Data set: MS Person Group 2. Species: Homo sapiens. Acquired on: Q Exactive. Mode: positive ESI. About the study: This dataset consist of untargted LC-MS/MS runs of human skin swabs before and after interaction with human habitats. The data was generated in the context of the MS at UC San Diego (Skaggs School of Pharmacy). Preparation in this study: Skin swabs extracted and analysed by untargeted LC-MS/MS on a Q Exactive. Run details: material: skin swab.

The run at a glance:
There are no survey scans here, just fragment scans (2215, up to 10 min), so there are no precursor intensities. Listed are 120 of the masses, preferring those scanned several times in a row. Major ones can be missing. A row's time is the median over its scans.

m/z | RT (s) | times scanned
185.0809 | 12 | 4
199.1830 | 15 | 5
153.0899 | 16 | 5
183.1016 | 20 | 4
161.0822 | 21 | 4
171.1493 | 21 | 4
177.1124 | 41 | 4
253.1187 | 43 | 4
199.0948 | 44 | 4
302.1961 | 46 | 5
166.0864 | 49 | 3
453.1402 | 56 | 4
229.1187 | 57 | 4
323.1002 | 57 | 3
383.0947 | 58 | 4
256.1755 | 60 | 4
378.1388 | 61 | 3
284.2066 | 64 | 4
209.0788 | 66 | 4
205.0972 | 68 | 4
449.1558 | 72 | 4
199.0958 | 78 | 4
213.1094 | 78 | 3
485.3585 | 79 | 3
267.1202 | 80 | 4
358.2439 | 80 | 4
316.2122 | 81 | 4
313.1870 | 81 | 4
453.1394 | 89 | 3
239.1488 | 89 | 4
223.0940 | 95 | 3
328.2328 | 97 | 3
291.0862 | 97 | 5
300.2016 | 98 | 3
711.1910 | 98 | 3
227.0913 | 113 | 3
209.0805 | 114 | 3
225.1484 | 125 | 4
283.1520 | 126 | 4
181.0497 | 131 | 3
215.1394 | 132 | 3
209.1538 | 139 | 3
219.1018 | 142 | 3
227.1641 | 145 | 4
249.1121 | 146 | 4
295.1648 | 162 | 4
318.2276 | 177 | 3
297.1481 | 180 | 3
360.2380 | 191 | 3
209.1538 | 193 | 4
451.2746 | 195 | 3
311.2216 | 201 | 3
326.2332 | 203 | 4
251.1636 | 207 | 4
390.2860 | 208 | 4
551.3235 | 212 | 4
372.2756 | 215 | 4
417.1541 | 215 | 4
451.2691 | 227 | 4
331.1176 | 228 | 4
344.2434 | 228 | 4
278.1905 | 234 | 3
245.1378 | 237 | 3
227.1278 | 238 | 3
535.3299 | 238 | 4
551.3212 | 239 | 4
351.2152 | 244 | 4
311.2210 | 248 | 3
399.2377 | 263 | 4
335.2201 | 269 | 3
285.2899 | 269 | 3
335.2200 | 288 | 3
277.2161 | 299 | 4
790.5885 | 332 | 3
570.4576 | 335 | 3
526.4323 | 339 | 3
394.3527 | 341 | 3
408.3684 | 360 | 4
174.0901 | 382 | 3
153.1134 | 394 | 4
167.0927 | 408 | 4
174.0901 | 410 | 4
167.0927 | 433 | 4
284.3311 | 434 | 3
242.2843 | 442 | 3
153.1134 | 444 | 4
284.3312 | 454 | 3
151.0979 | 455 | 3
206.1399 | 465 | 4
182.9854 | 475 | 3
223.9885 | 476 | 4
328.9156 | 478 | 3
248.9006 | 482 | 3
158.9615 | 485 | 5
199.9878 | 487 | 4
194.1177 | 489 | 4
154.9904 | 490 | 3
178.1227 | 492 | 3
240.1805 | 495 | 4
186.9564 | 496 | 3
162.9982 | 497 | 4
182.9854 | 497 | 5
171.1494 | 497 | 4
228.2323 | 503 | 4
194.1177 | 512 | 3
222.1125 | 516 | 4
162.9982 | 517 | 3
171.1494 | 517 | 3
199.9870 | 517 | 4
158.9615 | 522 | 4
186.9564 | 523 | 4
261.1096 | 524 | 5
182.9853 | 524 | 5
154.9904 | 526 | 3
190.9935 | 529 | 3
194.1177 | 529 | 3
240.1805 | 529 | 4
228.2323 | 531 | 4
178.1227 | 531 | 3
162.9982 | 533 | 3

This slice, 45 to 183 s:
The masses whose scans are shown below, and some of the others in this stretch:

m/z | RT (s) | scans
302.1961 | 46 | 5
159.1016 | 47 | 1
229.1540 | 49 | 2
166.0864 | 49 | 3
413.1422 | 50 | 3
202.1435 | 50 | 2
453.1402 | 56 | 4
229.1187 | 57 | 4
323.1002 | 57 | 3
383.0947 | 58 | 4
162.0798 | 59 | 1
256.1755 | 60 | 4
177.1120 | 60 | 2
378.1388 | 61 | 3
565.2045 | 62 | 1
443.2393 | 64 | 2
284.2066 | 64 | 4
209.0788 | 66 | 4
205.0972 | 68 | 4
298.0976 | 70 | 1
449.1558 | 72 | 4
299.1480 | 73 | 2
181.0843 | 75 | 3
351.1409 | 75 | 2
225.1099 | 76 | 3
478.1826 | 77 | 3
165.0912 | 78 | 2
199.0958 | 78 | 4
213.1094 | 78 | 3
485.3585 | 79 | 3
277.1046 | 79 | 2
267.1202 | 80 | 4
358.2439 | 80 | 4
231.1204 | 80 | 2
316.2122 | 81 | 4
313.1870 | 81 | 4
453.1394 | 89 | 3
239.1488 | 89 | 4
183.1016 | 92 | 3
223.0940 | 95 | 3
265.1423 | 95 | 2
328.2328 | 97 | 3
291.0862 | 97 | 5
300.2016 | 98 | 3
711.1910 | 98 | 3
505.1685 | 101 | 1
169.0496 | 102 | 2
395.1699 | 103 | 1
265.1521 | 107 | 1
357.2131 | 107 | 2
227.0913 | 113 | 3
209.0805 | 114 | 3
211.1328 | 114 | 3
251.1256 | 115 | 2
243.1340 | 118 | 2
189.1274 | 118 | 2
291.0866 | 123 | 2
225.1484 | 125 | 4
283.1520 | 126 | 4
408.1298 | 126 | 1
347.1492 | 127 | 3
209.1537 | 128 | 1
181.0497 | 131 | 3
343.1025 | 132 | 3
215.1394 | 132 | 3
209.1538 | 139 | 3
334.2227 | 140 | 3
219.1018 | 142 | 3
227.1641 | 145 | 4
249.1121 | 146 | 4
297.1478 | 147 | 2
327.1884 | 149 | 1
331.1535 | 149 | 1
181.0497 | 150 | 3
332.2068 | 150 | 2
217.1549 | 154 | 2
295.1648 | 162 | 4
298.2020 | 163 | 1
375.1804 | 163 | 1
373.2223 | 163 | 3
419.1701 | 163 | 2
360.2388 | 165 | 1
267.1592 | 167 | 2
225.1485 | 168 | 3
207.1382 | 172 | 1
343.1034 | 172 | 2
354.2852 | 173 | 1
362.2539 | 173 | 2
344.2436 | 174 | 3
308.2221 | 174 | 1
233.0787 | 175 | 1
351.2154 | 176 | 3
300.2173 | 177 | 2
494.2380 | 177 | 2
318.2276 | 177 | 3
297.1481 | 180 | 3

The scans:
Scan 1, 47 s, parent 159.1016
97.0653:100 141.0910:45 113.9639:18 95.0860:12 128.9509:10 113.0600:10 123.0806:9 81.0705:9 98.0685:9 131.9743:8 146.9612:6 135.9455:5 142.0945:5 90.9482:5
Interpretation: Ion C8H15O3+, likely [M+H]+ of C8H14O3; structure open. A better scan would help confirm this.

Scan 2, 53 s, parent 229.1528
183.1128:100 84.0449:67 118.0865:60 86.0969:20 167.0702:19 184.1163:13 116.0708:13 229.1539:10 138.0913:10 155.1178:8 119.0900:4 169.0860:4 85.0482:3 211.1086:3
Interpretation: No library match. No formula scored well. Small ions: 155.1178 C8H15N2O+, 138.0913 C8H12NO+, 118.0865 C5H12NO2+, 86.0969 C5H12N+. Often a marker: 86.0969 (leucine or isoleucine immonium); isomers are possible.

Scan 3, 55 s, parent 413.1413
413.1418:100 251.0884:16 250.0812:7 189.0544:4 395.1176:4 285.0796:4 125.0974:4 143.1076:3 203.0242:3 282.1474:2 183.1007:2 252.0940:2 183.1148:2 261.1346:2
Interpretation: Assigned product ions: 251.0884 C11H16NaO5+, 189.0544 C11H9O3+, 143.1076 C8H15O2+. Ion C17H26NaO10+, likely [M+Na]+ of C17H26O10; structure open.
Ranked candidates for C17H26O10 [M+Na]+:
50% COc1cc(CC(O)CO)cc(OC)c1OC1OC(CO)C(O)C(O)C1O
50% not listed

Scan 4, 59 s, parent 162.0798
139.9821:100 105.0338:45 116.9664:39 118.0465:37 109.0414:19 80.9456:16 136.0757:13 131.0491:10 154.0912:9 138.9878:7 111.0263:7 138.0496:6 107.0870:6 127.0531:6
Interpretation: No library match. No formula scored well.

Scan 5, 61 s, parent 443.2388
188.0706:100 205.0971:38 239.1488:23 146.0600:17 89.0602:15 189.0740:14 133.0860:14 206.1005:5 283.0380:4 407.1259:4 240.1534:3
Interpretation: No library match. No formula scored well. Small ions: 133.0860 C6H13O3+, 89.0602 C4H9O2+.

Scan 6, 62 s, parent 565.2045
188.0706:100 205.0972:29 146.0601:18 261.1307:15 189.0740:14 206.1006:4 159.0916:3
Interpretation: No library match. No formula scored well.

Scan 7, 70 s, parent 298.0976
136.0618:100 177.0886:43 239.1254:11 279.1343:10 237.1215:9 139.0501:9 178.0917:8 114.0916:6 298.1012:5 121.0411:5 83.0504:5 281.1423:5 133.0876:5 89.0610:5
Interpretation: Fragments: 139.0501 C6H7N2O2+, 136.0618 C5H6N5+, 114.0916 C6H12NO+. [M+H]+ of C11H15N5O3S; a weak lead is 5'-methylthioadenosine, CSCC1OC(n2cnc3c(N)ncnc32)C(O)C1O or something close to it.
Ranked candidates for C11H15N5O3S [M+H]+:
26% 5'-methylthioadenosine, CSCC1OC(n2cnc3c(N)ncnc32)C(O)C1O
74% not listed

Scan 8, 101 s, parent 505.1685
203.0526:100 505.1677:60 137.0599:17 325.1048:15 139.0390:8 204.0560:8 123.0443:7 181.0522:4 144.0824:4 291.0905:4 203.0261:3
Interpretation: Assigned ions: 325.1048 C17H18NaO5+, 203.0526 C6H12NaO6+, 139.0390 C7H7O3+, 137.0599 C8H9O2+. [M+Na]+ of C23H30O11; a weak lead is Hovetrichoside A, COc1cc(C(CO)C(OC2OC(CO)C(O)C(O)C2O)c2ccc(O)c(OC)c2)ccc1O or something close to it.

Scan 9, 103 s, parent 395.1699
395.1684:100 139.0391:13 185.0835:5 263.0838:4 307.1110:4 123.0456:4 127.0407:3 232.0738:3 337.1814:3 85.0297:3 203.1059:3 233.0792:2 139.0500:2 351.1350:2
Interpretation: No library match. No formula scored well. Small ions: 139.0500 C6H7N2O2+, 139.0391 C7H7O3+.

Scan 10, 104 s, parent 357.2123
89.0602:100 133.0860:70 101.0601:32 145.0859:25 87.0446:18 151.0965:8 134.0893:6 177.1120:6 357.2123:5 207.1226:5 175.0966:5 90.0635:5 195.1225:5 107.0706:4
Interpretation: Ion C15H33O9+, likely [M+H]+ of C15H32O9; structure open. A better scan would help confirm this.
Ranked candidates for C15H32O9 [M+H]+:
8% 1,3-bis[2-[2-(2-hydroxyethoxy)ethoxy]ethoxy]propan-2-ol, OCCOCCOCCOCC(O)COCCOCCOCCO
6% OCCOCCOCCOCCOCC(O)COCCOCCO (in silico)
86% not listed

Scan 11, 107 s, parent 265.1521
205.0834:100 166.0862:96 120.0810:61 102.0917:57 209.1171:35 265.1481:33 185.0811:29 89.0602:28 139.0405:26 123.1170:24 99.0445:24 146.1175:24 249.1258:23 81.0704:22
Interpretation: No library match. No formula scored well. Small ions: 146.1175 C7H16NO2+, 123.1170 C9H15+, 102.0917 C5H12NO+, 99.0445 C5H7O2+, 89.0602 C4H9O2+. Often a marker: 89.0602 (polyethylene glycol unit); isomers are possible.

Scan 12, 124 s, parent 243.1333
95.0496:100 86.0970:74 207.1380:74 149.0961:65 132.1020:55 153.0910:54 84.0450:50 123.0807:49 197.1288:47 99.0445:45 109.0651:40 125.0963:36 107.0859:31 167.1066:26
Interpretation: Best ion formula, uncertain: C11H19N2O4+. A better scan would help confirm this.

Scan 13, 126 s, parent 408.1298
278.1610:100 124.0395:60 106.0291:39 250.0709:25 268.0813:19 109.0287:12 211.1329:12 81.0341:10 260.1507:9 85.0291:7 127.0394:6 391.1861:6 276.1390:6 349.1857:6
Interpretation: Ion C19H22NO9+, likely [M+H]+ of C19H21NO9; structure open.
Ranked candidates for C19H21NO9 [M+H]+:
7% COc1cc(O)ccc1OC1OC(COC(=O)c2cccnc2)C(O)C(O)C1O (in silico)
3% COc1cc(OC2OC(COC(=O)c3cccnc3)C(O)C(O)C2O)ccc1O (in silico)
90% not listed

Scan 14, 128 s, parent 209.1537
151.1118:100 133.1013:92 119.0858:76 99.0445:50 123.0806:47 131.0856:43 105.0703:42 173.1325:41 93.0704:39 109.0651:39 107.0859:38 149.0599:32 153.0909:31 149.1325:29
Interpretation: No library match. No formula scored well. Mass differences fit 2 H2O to 173.1325, C4H8 to 153.0909, C2H4O2 to 149.1325. Small ions: 151.1118 C10H15O+, 133.1013 C10H13+, 119.0858 C9H11+, 105.0703 C8H9+, 99.0445 C5H7O2+.

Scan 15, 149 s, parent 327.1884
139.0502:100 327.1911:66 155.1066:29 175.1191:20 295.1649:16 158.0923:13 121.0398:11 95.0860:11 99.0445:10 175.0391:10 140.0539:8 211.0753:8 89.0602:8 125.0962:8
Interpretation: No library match. No formula scored well. Small ions: 155.1066 C9H15O2+, 99.0445 C5H7O2+, 95.0860 C7H11+, 89.0602 C4H9O2+.

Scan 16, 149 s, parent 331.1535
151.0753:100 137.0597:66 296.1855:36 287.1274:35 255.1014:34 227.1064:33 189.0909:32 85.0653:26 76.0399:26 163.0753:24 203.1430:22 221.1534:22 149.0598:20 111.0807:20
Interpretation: Ion C19H23O5+, likely [M+H]+ of C19H22O5; structure open. A better scan would help confirm this.

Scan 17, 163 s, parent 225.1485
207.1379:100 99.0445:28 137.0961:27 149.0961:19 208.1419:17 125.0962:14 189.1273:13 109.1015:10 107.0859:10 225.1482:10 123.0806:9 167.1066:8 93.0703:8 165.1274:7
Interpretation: Assigned product ions: 207.1379 C13H19O2+, 149.0961 C10H13O+, 137.0961 C9H13O+, 99.0445 C5H7O2+. Composition C13H21O3+; not identified further.

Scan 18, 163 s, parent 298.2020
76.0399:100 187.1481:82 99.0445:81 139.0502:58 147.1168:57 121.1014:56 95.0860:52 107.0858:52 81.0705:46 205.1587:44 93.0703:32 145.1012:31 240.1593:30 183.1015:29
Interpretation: Fragment formulas: 187.1481 C14H19+, 99.0445 C5H7O2+, 76.0399 C2H6NO2+. Tentatively the lipid FA 14:2;O amide of glycine (C16H27NO4, [M+H]+).

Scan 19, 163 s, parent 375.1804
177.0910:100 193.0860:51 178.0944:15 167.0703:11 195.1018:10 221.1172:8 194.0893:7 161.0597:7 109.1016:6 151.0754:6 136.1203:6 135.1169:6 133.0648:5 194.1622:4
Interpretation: Fragments: 193.0860 C11H13O3+, 177.0910 C11H13O2+, 167.0703 C9H11O3+. Ion C21H27O6+, likely [M+H]+ of C21H26O6; structure open.
Ranked candidates for C21H26O6 [M+H]+:
5% Hexahydrocurcumin, COc1cc(CCC(=O)CC(O)CCc2ccc(O)c(OC)c2)ccc1O
4% CC=Cc1cc(OC)c(O)c(C(CO)Cc2cc(OC)c(O)c(OC)c2)c1
4% COc1cc(C2Oc3c(OC)cc(CCCO)cc3C2C)cc(OC)c1O (in silico)
87% not listed

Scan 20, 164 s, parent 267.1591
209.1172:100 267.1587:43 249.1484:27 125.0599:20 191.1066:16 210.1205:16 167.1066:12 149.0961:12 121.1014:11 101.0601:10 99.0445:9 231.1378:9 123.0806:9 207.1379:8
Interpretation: Fragments: 249.1484 C15H21O3+, 209.1172 C12H17O3+. Composition C15H23O4+; not identified further.

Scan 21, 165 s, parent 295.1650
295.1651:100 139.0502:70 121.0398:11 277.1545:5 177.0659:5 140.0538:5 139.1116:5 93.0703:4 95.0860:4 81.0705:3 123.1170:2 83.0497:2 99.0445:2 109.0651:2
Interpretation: Assigned ions: 277.1545 C15H21N2O3+, 177.0659 C9H9N2O2+, 139.1116 C9H15O+, 139.0502 C6H7N2O2+, 121.0398 C6H5N2O+, 93.0703 C7H9+. Ion C15H23N2O4+, likely [M+H]+ of C15H22N2O4; structure open.

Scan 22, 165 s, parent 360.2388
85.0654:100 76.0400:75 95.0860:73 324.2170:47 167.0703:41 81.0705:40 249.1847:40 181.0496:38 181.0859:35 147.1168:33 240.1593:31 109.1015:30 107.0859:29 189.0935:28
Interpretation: Fragments: 324.2170 C18H30NO4+, 167.0703 C9H11O3+, 95.0860 C7H11+, 85.0654 C5H9O+, 81.0705 C6H9+, 76.0400 C2H6NO2+. Ion C18H34NO6+, likely [M+H]+ of C18H33NO6; structure open.

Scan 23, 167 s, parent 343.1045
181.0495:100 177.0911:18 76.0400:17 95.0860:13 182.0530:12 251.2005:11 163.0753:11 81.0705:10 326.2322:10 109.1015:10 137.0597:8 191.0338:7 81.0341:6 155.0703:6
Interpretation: Fragment formulas: 181.0495 C9H9O4+, 177.0911 C11H13O2+, 95.0860 C7H11+. Composition C15H19O9+; not identified further.

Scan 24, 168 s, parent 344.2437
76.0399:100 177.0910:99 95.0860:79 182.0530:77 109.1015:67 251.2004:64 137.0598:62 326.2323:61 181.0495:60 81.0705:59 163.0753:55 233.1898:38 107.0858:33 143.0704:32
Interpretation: Best ion formula, uncertain: C18H34NO5+.
Ranked candidates for C18H33NO5 [M+H]+:
13% O=C(O)CNC(=O)CCCCCCCCC(=O)CCCCCCO (in silico)
87% not listed

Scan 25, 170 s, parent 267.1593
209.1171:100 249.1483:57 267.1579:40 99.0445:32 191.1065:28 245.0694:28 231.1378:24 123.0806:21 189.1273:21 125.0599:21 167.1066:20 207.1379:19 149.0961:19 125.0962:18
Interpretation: Peaks explained: 249.1483 C15H21O3+, 209.1171 C12H17O3+, 99.0445 C5H7O2+. Composition C15H23O4+; not identified further.

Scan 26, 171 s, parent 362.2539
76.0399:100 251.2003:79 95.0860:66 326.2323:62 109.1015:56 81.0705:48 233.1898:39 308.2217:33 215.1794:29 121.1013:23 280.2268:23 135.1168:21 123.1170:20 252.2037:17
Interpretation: Fragments: 251.2003 C16H27O2+, 95.0860 C7H11+, 76.0399 C2H6NO2+. Ion C18H36NO6+, likely [M+H]+ of C18H35NO6; structure open.
Ranked candidates for C18H35NO6 [M+H]+:
16% O=C(O)CNC(=O)CCCCCCCC(O)C(O)CCCCCCO (in silico)
84% not listed

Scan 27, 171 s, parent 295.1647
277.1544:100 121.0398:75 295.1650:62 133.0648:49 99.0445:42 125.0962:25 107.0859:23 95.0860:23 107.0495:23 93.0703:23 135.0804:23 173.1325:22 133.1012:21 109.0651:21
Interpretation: Assigned ions: 277.1544 C15H21N2O3+, 121.0398 C6H5N2O+. Ion C15H23N2O4+, likely [M+H]+ of C15H22N2O4; structure open.

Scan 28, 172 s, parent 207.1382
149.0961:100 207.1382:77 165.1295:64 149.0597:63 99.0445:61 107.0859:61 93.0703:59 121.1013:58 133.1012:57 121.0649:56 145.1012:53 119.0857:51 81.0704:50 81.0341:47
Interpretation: Ion C13H19O2+, likely [M+H]+ of C13H18O2; structure open.

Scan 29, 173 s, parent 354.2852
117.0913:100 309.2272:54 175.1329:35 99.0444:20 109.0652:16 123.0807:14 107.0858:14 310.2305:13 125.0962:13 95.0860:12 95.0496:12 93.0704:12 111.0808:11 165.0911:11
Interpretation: Peaks explained: 309.2272 C15H33O6+, 175.1329 C9H19O3+, 117.0913 C6H13O2+, 109.0652 C7H9O+, 107.0858 C8H11+, 99.0444 C5H7O2+. Ion C17H40NO6+, likely [M+NH4]+ of C17H36O6; structure open.
Ranked candidates for C17H36O6 [M+NH4]+:
17% CCOCC(C)OCC(C)OCC(C)OCC(C)OCC(C)O
5% CCOC(C)COC(C)COC(C)COC(C)COC(C)CO
78% not listed

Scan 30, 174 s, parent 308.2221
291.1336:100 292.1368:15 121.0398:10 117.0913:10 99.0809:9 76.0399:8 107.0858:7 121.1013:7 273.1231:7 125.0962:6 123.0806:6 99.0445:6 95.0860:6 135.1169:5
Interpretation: Fragments: 121.1013 C9H13+, 117.0913 C6H13O2+, 107.0858 C8H11+, 99.0809 C6H11O+, 99.0445 C5H7O2+, 76.0399 C2H6NO2+. Best ion formula, uncertain: C18H30NO3+. Some main peaks are unassigned, so the spectrum may be mixed.

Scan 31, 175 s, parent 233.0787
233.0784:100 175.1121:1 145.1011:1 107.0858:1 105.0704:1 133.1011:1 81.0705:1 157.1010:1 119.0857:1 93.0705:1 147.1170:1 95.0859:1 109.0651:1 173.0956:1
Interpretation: Fragments: 107.0858 C8H11+, 105.0704 C8H9+, 81.0705 C6H9+. Best ion formula, uncertain: C11H14NaO4+.

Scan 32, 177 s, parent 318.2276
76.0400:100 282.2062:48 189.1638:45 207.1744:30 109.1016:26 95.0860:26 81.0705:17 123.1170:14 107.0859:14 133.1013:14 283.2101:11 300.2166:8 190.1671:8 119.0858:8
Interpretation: Fragments: 282.2062 C16H28NO3+, 207.1744 C14H23O+, 189.1638 C14H21+, 76.0400 C2H6NO2+. Ion C16H32NO5+, likely [M+H]+ of C16H31NO5; structure open.

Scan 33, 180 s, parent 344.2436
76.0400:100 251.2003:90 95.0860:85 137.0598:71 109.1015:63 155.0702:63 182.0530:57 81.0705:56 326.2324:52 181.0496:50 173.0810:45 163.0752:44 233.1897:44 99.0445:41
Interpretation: Fragments: 251.2003 C16H27O2+, 76.0400 C2H6NO2+. Best ion formula, uncertain: C18H34NO5+.
Ranked candidates for C18H33NO5 [M+H]+:
13% O=C(O)CNC(=O)CCCCCCCCC(=O)CCCCCCO (in silico)
87% not listed

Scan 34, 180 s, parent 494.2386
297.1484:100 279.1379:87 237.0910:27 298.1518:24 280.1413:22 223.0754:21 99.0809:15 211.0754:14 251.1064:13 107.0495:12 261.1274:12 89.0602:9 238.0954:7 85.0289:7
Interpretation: Assigned product ions: 297.1484 C19H21O3+, 251.1064 C17H15O2+, 237.0910 C16H13O2+, 223.0754 C15H11O2+, 211.0754 C14H11O2+, 99.0809 C6H11O+. Ion C25H36NO9+, likely [M+NH4]+ of C25H32O9; structure open.

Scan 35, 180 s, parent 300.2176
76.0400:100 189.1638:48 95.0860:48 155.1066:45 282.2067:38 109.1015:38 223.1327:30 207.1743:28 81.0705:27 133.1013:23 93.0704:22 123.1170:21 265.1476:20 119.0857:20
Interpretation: Comes out with scan 32, and together they fit one molecule, C16H31NO5, as [M+H]+ there and [M+H-H2O]+ here. The ion is then C16H30NO4+.

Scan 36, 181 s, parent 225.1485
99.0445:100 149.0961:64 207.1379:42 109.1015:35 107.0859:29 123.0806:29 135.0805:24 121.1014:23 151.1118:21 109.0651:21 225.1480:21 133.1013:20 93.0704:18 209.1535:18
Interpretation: Assigned product ions: 149.0961 C10H13O+, 99.0445 C5H7O2+. Ion C13H21O3+, likely [M+H]+ of C13H20O3; structure open.

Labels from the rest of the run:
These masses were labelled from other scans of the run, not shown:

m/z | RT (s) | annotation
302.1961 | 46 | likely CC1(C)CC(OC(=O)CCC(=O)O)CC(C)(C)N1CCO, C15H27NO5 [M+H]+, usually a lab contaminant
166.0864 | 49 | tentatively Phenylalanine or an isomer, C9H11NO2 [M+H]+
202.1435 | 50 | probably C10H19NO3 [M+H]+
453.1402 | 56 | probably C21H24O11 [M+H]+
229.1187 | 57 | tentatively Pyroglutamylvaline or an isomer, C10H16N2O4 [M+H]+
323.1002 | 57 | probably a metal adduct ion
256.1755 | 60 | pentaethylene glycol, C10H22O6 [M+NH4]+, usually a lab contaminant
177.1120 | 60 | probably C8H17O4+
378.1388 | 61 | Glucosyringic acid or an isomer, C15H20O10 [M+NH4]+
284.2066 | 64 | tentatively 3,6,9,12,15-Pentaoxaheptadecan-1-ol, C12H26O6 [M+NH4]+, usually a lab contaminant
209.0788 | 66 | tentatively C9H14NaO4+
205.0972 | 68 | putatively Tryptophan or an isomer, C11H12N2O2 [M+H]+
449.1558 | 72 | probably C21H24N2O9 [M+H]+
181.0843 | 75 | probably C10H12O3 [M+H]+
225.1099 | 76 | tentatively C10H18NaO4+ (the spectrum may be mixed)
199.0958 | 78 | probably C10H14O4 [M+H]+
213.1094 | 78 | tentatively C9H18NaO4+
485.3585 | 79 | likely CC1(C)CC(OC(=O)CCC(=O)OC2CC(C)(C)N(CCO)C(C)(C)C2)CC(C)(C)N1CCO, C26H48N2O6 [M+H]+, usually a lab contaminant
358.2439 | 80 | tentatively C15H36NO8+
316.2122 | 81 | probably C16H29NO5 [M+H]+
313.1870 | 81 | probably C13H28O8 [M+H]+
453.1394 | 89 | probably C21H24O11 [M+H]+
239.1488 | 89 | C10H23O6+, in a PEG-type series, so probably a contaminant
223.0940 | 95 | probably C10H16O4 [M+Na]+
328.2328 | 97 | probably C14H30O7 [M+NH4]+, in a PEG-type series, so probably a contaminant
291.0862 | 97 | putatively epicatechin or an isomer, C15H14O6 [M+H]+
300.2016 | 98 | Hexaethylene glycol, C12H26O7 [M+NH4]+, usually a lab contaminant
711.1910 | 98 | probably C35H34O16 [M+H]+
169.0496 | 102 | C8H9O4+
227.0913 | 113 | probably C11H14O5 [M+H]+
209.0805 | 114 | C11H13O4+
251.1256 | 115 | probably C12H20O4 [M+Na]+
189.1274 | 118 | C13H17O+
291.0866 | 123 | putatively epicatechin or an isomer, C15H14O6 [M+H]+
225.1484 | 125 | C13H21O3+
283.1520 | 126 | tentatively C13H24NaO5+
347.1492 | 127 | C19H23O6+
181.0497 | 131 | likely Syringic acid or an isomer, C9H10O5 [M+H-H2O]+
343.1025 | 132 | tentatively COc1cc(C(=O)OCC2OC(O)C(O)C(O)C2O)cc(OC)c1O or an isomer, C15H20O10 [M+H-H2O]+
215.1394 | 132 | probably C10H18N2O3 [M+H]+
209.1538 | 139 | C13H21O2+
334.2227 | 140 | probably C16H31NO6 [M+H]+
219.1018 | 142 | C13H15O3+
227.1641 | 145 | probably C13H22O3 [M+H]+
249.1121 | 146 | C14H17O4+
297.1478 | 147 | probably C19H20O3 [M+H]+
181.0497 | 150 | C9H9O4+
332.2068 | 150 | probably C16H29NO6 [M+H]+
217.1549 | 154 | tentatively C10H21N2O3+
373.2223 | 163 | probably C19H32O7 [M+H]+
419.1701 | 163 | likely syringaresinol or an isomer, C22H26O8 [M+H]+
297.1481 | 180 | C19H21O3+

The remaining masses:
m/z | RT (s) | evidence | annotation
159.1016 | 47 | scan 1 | probably C8H14O3 [M+H]+
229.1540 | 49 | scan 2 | unknown
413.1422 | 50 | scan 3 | probably C17H26O10 [M+Na]+
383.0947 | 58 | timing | probably [M+Na]+ of the molecule that gives 378.1388 (Glucosyringic acid or an isomer)
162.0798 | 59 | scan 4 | unknown
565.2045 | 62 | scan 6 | unknown
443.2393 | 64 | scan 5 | unknown
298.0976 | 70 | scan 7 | tentatively 5'-methylthioadenosine or an isomer, C11H15N5O3S [M+H]+
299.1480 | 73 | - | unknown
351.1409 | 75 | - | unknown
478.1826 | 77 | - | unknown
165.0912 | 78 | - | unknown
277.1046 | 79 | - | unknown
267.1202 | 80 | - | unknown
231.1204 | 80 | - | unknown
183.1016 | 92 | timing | probably [M+H-H2O]+ of the molecule that gives 223.0940 (C10H16O4)
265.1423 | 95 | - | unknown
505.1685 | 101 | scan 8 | tentatively Hovetrichoside A or an isomer, C23H30O11 [M+Na]+
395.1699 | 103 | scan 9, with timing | probably [M+K]+ of the molecule that gives 357.2131 (C15H32O9), in a PEG-type series, so probably a contaminant
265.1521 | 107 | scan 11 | unknown
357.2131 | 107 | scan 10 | probably C15H32O9 [M+H]+, in a PEG-type series, so probably a contaminant
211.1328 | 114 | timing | probably [M+H-H2O]+ of the molecule that gives 251.1256 (C12H20O4)
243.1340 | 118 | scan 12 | tentatively C11H19N2O4+
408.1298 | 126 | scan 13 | probably C19H21NO9 [M+H]+
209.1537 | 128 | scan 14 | unknown
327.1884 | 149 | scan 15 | unknown
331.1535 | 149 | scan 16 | probably C19H22O5 [M+H]+
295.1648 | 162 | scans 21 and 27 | probably C15H22N2O4 [M+H]+
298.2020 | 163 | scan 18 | tentatively FA 14:2;O amide of glycine, C16H27NO4 [M+H]+
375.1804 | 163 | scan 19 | probably C21H26O6 [M+H]+
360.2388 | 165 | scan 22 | probably C18H33NO6 [M+H]+
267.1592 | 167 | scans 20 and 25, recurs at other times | C15H23O4+ (perhaps background, or a peak's tail)
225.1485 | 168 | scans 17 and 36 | probably C13H20O3 [M+H]+
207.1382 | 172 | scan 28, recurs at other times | probably C13H18O2 [M+H]+ (perhaps background, or a peak's tail)
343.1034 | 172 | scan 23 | C15H19O9+
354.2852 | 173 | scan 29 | probably C17H36O6 [M+NH4]+
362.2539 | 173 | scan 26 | probably C18H35NO6 [M+H]+
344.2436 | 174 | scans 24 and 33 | tentatively C18H34NO5+
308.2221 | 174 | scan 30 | tentatively C18H30NO3+ (the spectrum may be mixed)
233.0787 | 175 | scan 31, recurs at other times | tentatively C11H14NaO4+ (perhaps background, or a peak's tail)
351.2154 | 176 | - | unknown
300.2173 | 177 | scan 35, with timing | probably [M+H-H2O]+ of the molecule that gives 318.2276 (C16H31NO5)
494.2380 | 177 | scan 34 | probably C25H32O9 [M+NH4]+
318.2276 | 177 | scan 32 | probably C16H31NO5 [M+H]+

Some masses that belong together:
- At 61 s, 2 masses probably come from one molecule, Glucosyringic acid or an isomer (C15H20O10): 378.1388 [M+NH4]+ and 383.0947 [M+Na]+.
- At 95 s, 2 masses probably come from one molecule, C10H16O4: 223.0940 [M+Na]+ and 183.1016 [M+H-H2O]+.
- At 107 s, 2 masses probably come from one molecule, C15H32O9, in a PEG-type series, so probably a contaminant: 357.2131 [M+H]+ and 395.1699 [M+K]+.
- At 115 s, 2 masses probably come from one molecule, C12H20O4: 251.1256 [M+Na]+ and 211.1328 [M+H-H2O]+.
- At 177 s, 2 masses probably come from one molecule, C16H31NO5: 318.2276 [M+H]+ and 300.2173 [M+H-H2O]+.